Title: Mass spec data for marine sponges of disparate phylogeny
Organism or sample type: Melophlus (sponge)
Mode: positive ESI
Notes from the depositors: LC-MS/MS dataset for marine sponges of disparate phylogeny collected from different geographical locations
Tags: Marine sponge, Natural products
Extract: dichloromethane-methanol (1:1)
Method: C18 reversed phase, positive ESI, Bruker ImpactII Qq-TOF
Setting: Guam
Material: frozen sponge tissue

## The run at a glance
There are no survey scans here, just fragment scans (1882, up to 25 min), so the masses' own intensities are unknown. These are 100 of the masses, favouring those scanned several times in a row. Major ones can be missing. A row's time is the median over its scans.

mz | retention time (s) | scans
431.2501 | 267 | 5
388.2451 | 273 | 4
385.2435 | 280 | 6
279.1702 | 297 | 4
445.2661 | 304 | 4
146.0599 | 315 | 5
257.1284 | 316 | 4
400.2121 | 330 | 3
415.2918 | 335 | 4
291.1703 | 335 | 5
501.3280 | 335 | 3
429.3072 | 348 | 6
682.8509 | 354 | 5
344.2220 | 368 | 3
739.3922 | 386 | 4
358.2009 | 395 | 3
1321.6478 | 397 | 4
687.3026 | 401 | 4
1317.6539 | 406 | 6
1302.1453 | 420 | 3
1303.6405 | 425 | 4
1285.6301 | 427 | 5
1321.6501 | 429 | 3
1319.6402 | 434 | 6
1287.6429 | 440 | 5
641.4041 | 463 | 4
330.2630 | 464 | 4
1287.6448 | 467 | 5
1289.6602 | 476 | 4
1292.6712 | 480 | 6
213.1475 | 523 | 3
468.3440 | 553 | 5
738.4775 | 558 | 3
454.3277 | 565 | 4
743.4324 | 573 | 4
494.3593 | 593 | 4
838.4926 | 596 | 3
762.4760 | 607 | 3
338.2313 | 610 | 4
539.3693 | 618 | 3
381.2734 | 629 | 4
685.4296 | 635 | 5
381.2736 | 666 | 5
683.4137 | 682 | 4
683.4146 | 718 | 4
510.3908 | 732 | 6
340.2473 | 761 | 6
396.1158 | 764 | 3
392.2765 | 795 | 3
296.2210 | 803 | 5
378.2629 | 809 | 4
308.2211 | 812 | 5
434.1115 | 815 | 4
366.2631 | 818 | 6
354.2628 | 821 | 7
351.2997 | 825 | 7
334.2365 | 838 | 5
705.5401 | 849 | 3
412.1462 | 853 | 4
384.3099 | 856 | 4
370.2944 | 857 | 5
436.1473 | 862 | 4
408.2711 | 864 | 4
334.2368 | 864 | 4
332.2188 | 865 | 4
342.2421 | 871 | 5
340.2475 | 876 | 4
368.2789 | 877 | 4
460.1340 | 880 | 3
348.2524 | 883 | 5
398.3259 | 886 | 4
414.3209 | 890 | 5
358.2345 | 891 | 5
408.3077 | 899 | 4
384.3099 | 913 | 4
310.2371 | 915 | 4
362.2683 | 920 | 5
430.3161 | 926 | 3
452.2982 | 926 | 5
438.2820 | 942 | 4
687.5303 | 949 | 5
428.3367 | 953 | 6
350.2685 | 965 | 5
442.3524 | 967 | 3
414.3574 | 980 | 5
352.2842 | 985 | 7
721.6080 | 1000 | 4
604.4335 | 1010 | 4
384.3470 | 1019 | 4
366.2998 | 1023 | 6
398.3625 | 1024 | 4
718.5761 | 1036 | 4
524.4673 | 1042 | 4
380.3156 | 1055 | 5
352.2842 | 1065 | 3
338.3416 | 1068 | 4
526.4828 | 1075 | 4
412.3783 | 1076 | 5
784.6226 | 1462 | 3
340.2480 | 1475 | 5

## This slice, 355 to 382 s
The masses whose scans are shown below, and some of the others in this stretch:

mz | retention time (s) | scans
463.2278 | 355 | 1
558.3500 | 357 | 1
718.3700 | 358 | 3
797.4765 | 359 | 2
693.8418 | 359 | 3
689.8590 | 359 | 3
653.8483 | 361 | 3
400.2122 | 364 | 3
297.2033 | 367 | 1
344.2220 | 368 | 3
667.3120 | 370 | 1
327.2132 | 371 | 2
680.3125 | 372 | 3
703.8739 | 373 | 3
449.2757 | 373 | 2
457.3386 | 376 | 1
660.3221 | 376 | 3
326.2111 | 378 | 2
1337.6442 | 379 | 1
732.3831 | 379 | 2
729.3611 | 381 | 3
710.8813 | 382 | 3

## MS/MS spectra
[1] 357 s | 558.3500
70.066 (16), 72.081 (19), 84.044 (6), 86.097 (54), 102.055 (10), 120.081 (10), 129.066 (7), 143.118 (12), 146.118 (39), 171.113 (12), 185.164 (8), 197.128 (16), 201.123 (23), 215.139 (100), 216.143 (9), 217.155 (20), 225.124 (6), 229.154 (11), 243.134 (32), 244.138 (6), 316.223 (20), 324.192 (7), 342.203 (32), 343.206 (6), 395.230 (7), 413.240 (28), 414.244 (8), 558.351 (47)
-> Likely formula C26H47N5O8 ([M+H]+, ion C26H48N5O8+). Likely class: Polypeptides.
Annotated peaks:
- 70.066: C4H8N+
- 72.081: C4H10N+
- 84.044: C4H6NO+
- 86.097: C5H12N+
- 102.055: C4H8NO2+
- 120.081: C8H10N+
- 129.066: C5H9N2O2+
- 143.118: C7H15N2O+
- 146.118: C7H16NO2+
- 171.113: C8H15N2O2+
- 185.164: C10H21N2O+
- 197.128: C10H17N2O2+
- 201.123: C9H17N2O3+
- 215.139: C10H19N2O3+
- 217.155: C10H21N2O3+
- 225.124: C11H17N2O3+
- 229.154: C11H21N2O3+
- 243.134: C11H19N2O4+
- 316.223: C15H30N3O4+
- 342.203: C16H28N3O5+
- 558.351: C26H48N5O8+ precursor

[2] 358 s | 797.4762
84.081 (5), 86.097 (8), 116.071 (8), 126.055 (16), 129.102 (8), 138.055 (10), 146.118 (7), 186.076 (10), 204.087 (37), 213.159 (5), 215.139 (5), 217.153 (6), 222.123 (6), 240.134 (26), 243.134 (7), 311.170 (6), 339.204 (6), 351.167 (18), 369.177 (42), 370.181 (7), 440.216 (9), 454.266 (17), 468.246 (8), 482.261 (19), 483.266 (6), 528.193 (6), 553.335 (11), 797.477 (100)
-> Small ions: 146.118 C7H16NO2+, 116.071 C5H10NO2+, 86.097 C5H12N+, 84.081 C5H10N+.

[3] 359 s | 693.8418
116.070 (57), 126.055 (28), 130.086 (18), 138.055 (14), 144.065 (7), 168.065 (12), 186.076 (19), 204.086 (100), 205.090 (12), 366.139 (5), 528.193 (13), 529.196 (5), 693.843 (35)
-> Small ions: 144.065 C6H10NO3+, 116.070 C5H10NO2+.

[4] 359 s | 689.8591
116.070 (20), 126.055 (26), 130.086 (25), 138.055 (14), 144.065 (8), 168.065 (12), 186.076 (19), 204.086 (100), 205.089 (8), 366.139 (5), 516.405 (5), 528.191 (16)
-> Small ions: 144.065 C6H10NO3+, 116.070 C5H10NO2+.

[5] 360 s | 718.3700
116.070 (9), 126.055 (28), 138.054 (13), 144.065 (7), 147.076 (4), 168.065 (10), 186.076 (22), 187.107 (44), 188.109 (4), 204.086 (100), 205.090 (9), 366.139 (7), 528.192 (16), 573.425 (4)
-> Small ions: 144.065 C6H10NO3+, 116.070 C5H10NO2+.

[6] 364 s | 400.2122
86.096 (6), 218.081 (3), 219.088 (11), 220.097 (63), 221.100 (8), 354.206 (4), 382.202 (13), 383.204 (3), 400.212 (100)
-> Level 4: C23H29NO5 | [M+H]+.
Annotated peaks:
- 86.096: C5H12N+
- 218.081: C12H12NO3+ (C11H18O2 lost)
- 219.088: C12H13NO3+•
- 220.097: C12H14NO3+ (C11H16O2 lost)
- 354.206: C22H28NO3+ (CH2O2 lost)
- 382.202: C23H28NO4+ (H2O lost)
- 400.212: C23H30NO5+ precursor

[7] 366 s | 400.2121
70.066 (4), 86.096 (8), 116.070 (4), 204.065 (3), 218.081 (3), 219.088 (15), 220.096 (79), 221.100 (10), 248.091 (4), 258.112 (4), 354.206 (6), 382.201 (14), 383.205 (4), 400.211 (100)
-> Best formula C23H29NO5 as [M+H]+; not identified further.
Annotated peaks:
- 70.066: C4H8N+
- 86.096: C5H12N+
- 116.070: C5H10NO2+
- 204.065: C11H10NO3+ (C12H20O2 lost)
- 218.081: C12H12NO3+ (C11H18O2 lost)
- 219.088: C12H13NO3+•
- 220.096: C12H14NO3+ (C11H16O2 lost)
- 248.091: C13H14NO4+ (C10H16O lost)
- 258.112: C15H16NO3+ (C8H14O2 lost)
- 354.206: C22H28NO3+ (CH2O2 lost)
- 382.201: C23H28NO4+ (H2O lost)
- 400.211: C23H30NO5+ precursor

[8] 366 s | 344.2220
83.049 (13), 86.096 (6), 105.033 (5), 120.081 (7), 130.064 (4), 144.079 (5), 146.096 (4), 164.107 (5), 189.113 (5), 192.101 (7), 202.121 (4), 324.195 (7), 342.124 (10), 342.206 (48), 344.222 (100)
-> Formula candidates: C21H30NO3+, score 0.83. If right, neutral C21H29NO3, [M+H]+. If C21H30NO3+: assigned product ions: 202.121 C13H16NO+, 192.101 C11H14NO2+, 164.107 C10H14NO+, 146.096 C10H12N+, 144.079 C10H10N+, 130.064 C9H8N+, 120.081 C8H10N+, 105.033 C7H5O+, 86.096 C5H12N+, 83.049 C5H7O+.

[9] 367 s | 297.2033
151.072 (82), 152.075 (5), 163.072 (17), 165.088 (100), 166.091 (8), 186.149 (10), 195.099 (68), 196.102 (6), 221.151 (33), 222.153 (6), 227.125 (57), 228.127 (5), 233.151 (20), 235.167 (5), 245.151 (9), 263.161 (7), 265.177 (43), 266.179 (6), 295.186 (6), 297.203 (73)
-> Precursor loses CH4O to 265.177. Formula candidates: C15H30NaO4+, score 0.09.

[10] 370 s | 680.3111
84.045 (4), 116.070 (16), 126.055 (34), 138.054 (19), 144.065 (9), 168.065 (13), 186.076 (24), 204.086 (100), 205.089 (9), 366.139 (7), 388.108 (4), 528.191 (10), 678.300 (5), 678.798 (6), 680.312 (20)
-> Ion formula C30H50NO16+; adduct and structure open. Likely class: Organooxygen compounds.
Annotated peaks:
- 84.045: C4H6NO+
- 116.070: C5H10NO2+
- 126.055: C6H8NO2+
- 138.054: C7H8NO2+
- 144.065: C6H10NO3+
- 168.065: C8H10NO3+
- 186.076: C8H12NO4+
- 204.086: C8H14NO5+
- 366.139: C14H24NO10+
- 388.108: C12H22NO13+
- 528.191: C20H34NO15+ (C10H16O lost)
- 680.312: C30H50NO16+ precursor

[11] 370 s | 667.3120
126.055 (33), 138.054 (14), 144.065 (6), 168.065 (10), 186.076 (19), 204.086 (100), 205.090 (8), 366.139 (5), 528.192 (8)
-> Small ions: 144.065 C6H10NO3+.

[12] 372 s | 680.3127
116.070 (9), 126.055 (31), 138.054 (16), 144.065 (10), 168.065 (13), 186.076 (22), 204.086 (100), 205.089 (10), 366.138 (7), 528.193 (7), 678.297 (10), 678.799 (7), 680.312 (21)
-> Ion formula C30H50NO16+; adduct and structure open. Likely class: Organooxygen compounds.
Annotated peaks:
- 116.070: C5H10NO2+
- 126.055: C6H8NO2+
- 138.054: C7H8NO2+
- 144.065: C6H10NO3+
- 168.065: C8H10NO3+
- 186.076: C8H12NO4+
- 204.086: C8H14NO5+
- 366.138: C14H24NO10+
- 528.193: C20H34NO15+ (C10H16O lost)
- 680.312: C30H50NO16+ precursor

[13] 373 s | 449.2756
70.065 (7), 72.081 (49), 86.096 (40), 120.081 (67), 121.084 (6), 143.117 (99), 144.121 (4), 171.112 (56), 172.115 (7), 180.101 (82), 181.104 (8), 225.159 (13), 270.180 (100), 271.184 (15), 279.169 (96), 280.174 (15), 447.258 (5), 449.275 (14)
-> Likely formula C23H36N4O5 ([M+H]+, ion C23H37N4O5+). Likely class: Polypeptides.
Annotated peaks:
- 70.065: C4H8N+
- 72.081: C4H10N+
- 86.096: C5H12N+
- 120.081: C8H10N+
- 143.117: C7H15N2O+
- 171.112: C8H15N2O2+
- 180.101: C10H14NO2+
- 225.159: C12H21N2O2+
- 270.180: C13H24N3O3+ (C10H13NO2 lost)
- 279.169: C15H23N2O3+ (C8H14N2O2 lost)
- 449.275: C23H37N4O5+ precursor

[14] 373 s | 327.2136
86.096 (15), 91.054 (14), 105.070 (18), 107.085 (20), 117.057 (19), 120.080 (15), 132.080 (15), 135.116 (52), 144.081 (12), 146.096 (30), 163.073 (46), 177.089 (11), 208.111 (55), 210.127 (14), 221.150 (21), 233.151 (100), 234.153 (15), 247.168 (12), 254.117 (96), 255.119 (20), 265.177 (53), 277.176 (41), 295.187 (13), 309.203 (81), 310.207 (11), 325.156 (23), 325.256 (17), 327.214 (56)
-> Precursor loses H2O to 309.203, CH4O to 295.187. Small ions: 146.096 C10H12N+, 144.081 C10H10N+, 135.116 C10H15+, 132.080 C9H10N+, 120.080 C8H10N+, 107.085 C8H11+, 105.070 C8H9+, 91.054 C7H7+, 86.096 C5H12N+.

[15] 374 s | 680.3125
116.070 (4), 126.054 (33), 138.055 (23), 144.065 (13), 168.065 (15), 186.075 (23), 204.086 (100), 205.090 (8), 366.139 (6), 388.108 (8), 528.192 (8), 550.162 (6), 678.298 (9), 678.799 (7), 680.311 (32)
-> Ion formula C30H50NO16+; adduct and structure open. Likely class: Organooxygen compounds.
Annotated peaks:
- 116.070: C5H10NO2+
- 126.054: C6H8NO2+
- 138.055: C7H8NO2+
- 144.065: C6H10NO3+
- 168.065: C8H10NO3+
- 186.075: C8H12NO4+
- 204.086: C8H14NO5+
- 366.139: C14H24NO10+
- 388.108: C12H22NO13+
- 528.192: C20H34NO15+ (C10H16O lost)
- 680.311: C30H50NO16+ precursor

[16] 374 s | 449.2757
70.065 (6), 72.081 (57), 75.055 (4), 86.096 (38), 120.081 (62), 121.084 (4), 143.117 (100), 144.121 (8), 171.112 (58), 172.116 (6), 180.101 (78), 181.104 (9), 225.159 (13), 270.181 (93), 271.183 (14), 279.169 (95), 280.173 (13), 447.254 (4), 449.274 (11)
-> Likely formula C23H36N4O5 ([M+H]+, ion C23H37N4O5+). Likely class: Polypeptides.
Annotated peaks:
- 70.065: C4H8N+
- 72.081: C4H10N+
- 75.055: C2H7N2O+
- 86.096: C5H12N+
- 120.081: C8H10N+
- 143.117: C7H15N2O+
- 171.112: C8H15N2O2+
- 180.101: C10H14NO2+
- 225.159: C12H21N2O2+
- 270.181: C13H24N3O3+ (C10H13NO2 lost)
- 279.169: C15H23N2O3+ (C8H14N2O2 lost)
- 449.274: C23H37N4O5+ precursor

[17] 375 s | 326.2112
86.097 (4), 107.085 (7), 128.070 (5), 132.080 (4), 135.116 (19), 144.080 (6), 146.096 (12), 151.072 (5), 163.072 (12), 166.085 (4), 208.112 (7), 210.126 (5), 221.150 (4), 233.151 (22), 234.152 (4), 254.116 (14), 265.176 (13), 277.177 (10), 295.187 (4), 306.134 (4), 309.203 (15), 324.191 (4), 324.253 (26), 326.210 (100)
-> Small ions: 146.096 C10H12N+, 144.080 C10H10N+, 135.116 C10H15+, 107.085 C8H11+, 86.097 C5H12N+.

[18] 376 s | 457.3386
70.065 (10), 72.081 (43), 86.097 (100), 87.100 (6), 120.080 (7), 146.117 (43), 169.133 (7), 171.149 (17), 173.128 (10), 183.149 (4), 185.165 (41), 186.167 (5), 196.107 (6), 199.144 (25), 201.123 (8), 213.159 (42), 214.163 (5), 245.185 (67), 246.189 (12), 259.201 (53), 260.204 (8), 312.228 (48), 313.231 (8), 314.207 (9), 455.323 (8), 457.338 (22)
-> Likely formula C23H44N4O5 ([M+H]+, ion C23H45N4O5+).
Annotated peaks:
- 70.065: C4H8N+
- 72.081: C4H10N+
- 86.097: C5H12N+
- 120.080: C8H10N+
- 146.117: C7H16NO2+
- 169.133: C9H17N2O+
- 171.149: C9H19N2O+
- 173.128: C8H17N2O2+
- 183.149: C10H19N2O+
- 185.165: C10H21N2O+
- 196.107: C9H14N3O2+
- 199.144: C10H19N2O2+
- 201.123: C9H17N2O3+
- 213.159: C11H21N2O2+
- 245.185: C12H25N2O3+
- 259.201: C13H27N2O3+ (C10H18N2O2 lost)
- 312.228: C16H30N3O3+ (C7H15NO2 lost)
- 314.207: C15H28N3O4+ (C8H17NO lost)
- 457.338: C23H45N4O5+ precursor

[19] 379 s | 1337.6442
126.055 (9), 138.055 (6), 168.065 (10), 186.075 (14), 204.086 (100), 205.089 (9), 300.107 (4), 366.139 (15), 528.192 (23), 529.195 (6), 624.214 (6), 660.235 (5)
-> Ion formula C62H99N2O29+; adduct and structure open. Likely class: Steroids and steroid derivatives. What was isolated is the M+2 isotope of that ion.

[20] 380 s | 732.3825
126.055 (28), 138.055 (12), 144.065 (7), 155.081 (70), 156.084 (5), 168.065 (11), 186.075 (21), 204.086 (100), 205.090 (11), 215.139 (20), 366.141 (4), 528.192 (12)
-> Small ions: 144.065 C6H10NO3+, 138.055 C7H8NO2+.

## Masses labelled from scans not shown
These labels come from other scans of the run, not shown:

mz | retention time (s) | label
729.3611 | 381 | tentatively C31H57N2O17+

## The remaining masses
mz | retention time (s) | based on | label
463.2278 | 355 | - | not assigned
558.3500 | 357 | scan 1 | probably C26H47N5O8 [M+H]+
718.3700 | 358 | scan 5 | not assigned
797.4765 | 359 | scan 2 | not assigned
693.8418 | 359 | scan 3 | not assigned
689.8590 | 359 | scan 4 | not assigned
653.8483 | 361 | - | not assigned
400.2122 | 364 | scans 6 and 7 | probably C23H29NO5 [M+H]+
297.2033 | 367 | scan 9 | not assigned
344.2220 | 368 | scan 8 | not assigned
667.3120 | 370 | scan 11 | not assigned
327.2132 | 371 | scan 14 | not assigned
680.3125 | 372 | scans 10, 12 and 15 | C30H50NO16+
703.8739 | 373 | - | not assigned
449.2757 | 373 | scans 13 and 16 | probably C23H36N4O5 [M+H]+
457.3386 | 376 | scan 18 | probably C23H44N4O5 [M+H]+
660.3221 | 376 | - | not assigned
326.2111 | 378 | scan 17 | not assigned
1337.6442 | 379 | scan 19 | perhaps an isotope peak of C62H99N2O29+
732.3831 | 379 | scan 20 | not assigned
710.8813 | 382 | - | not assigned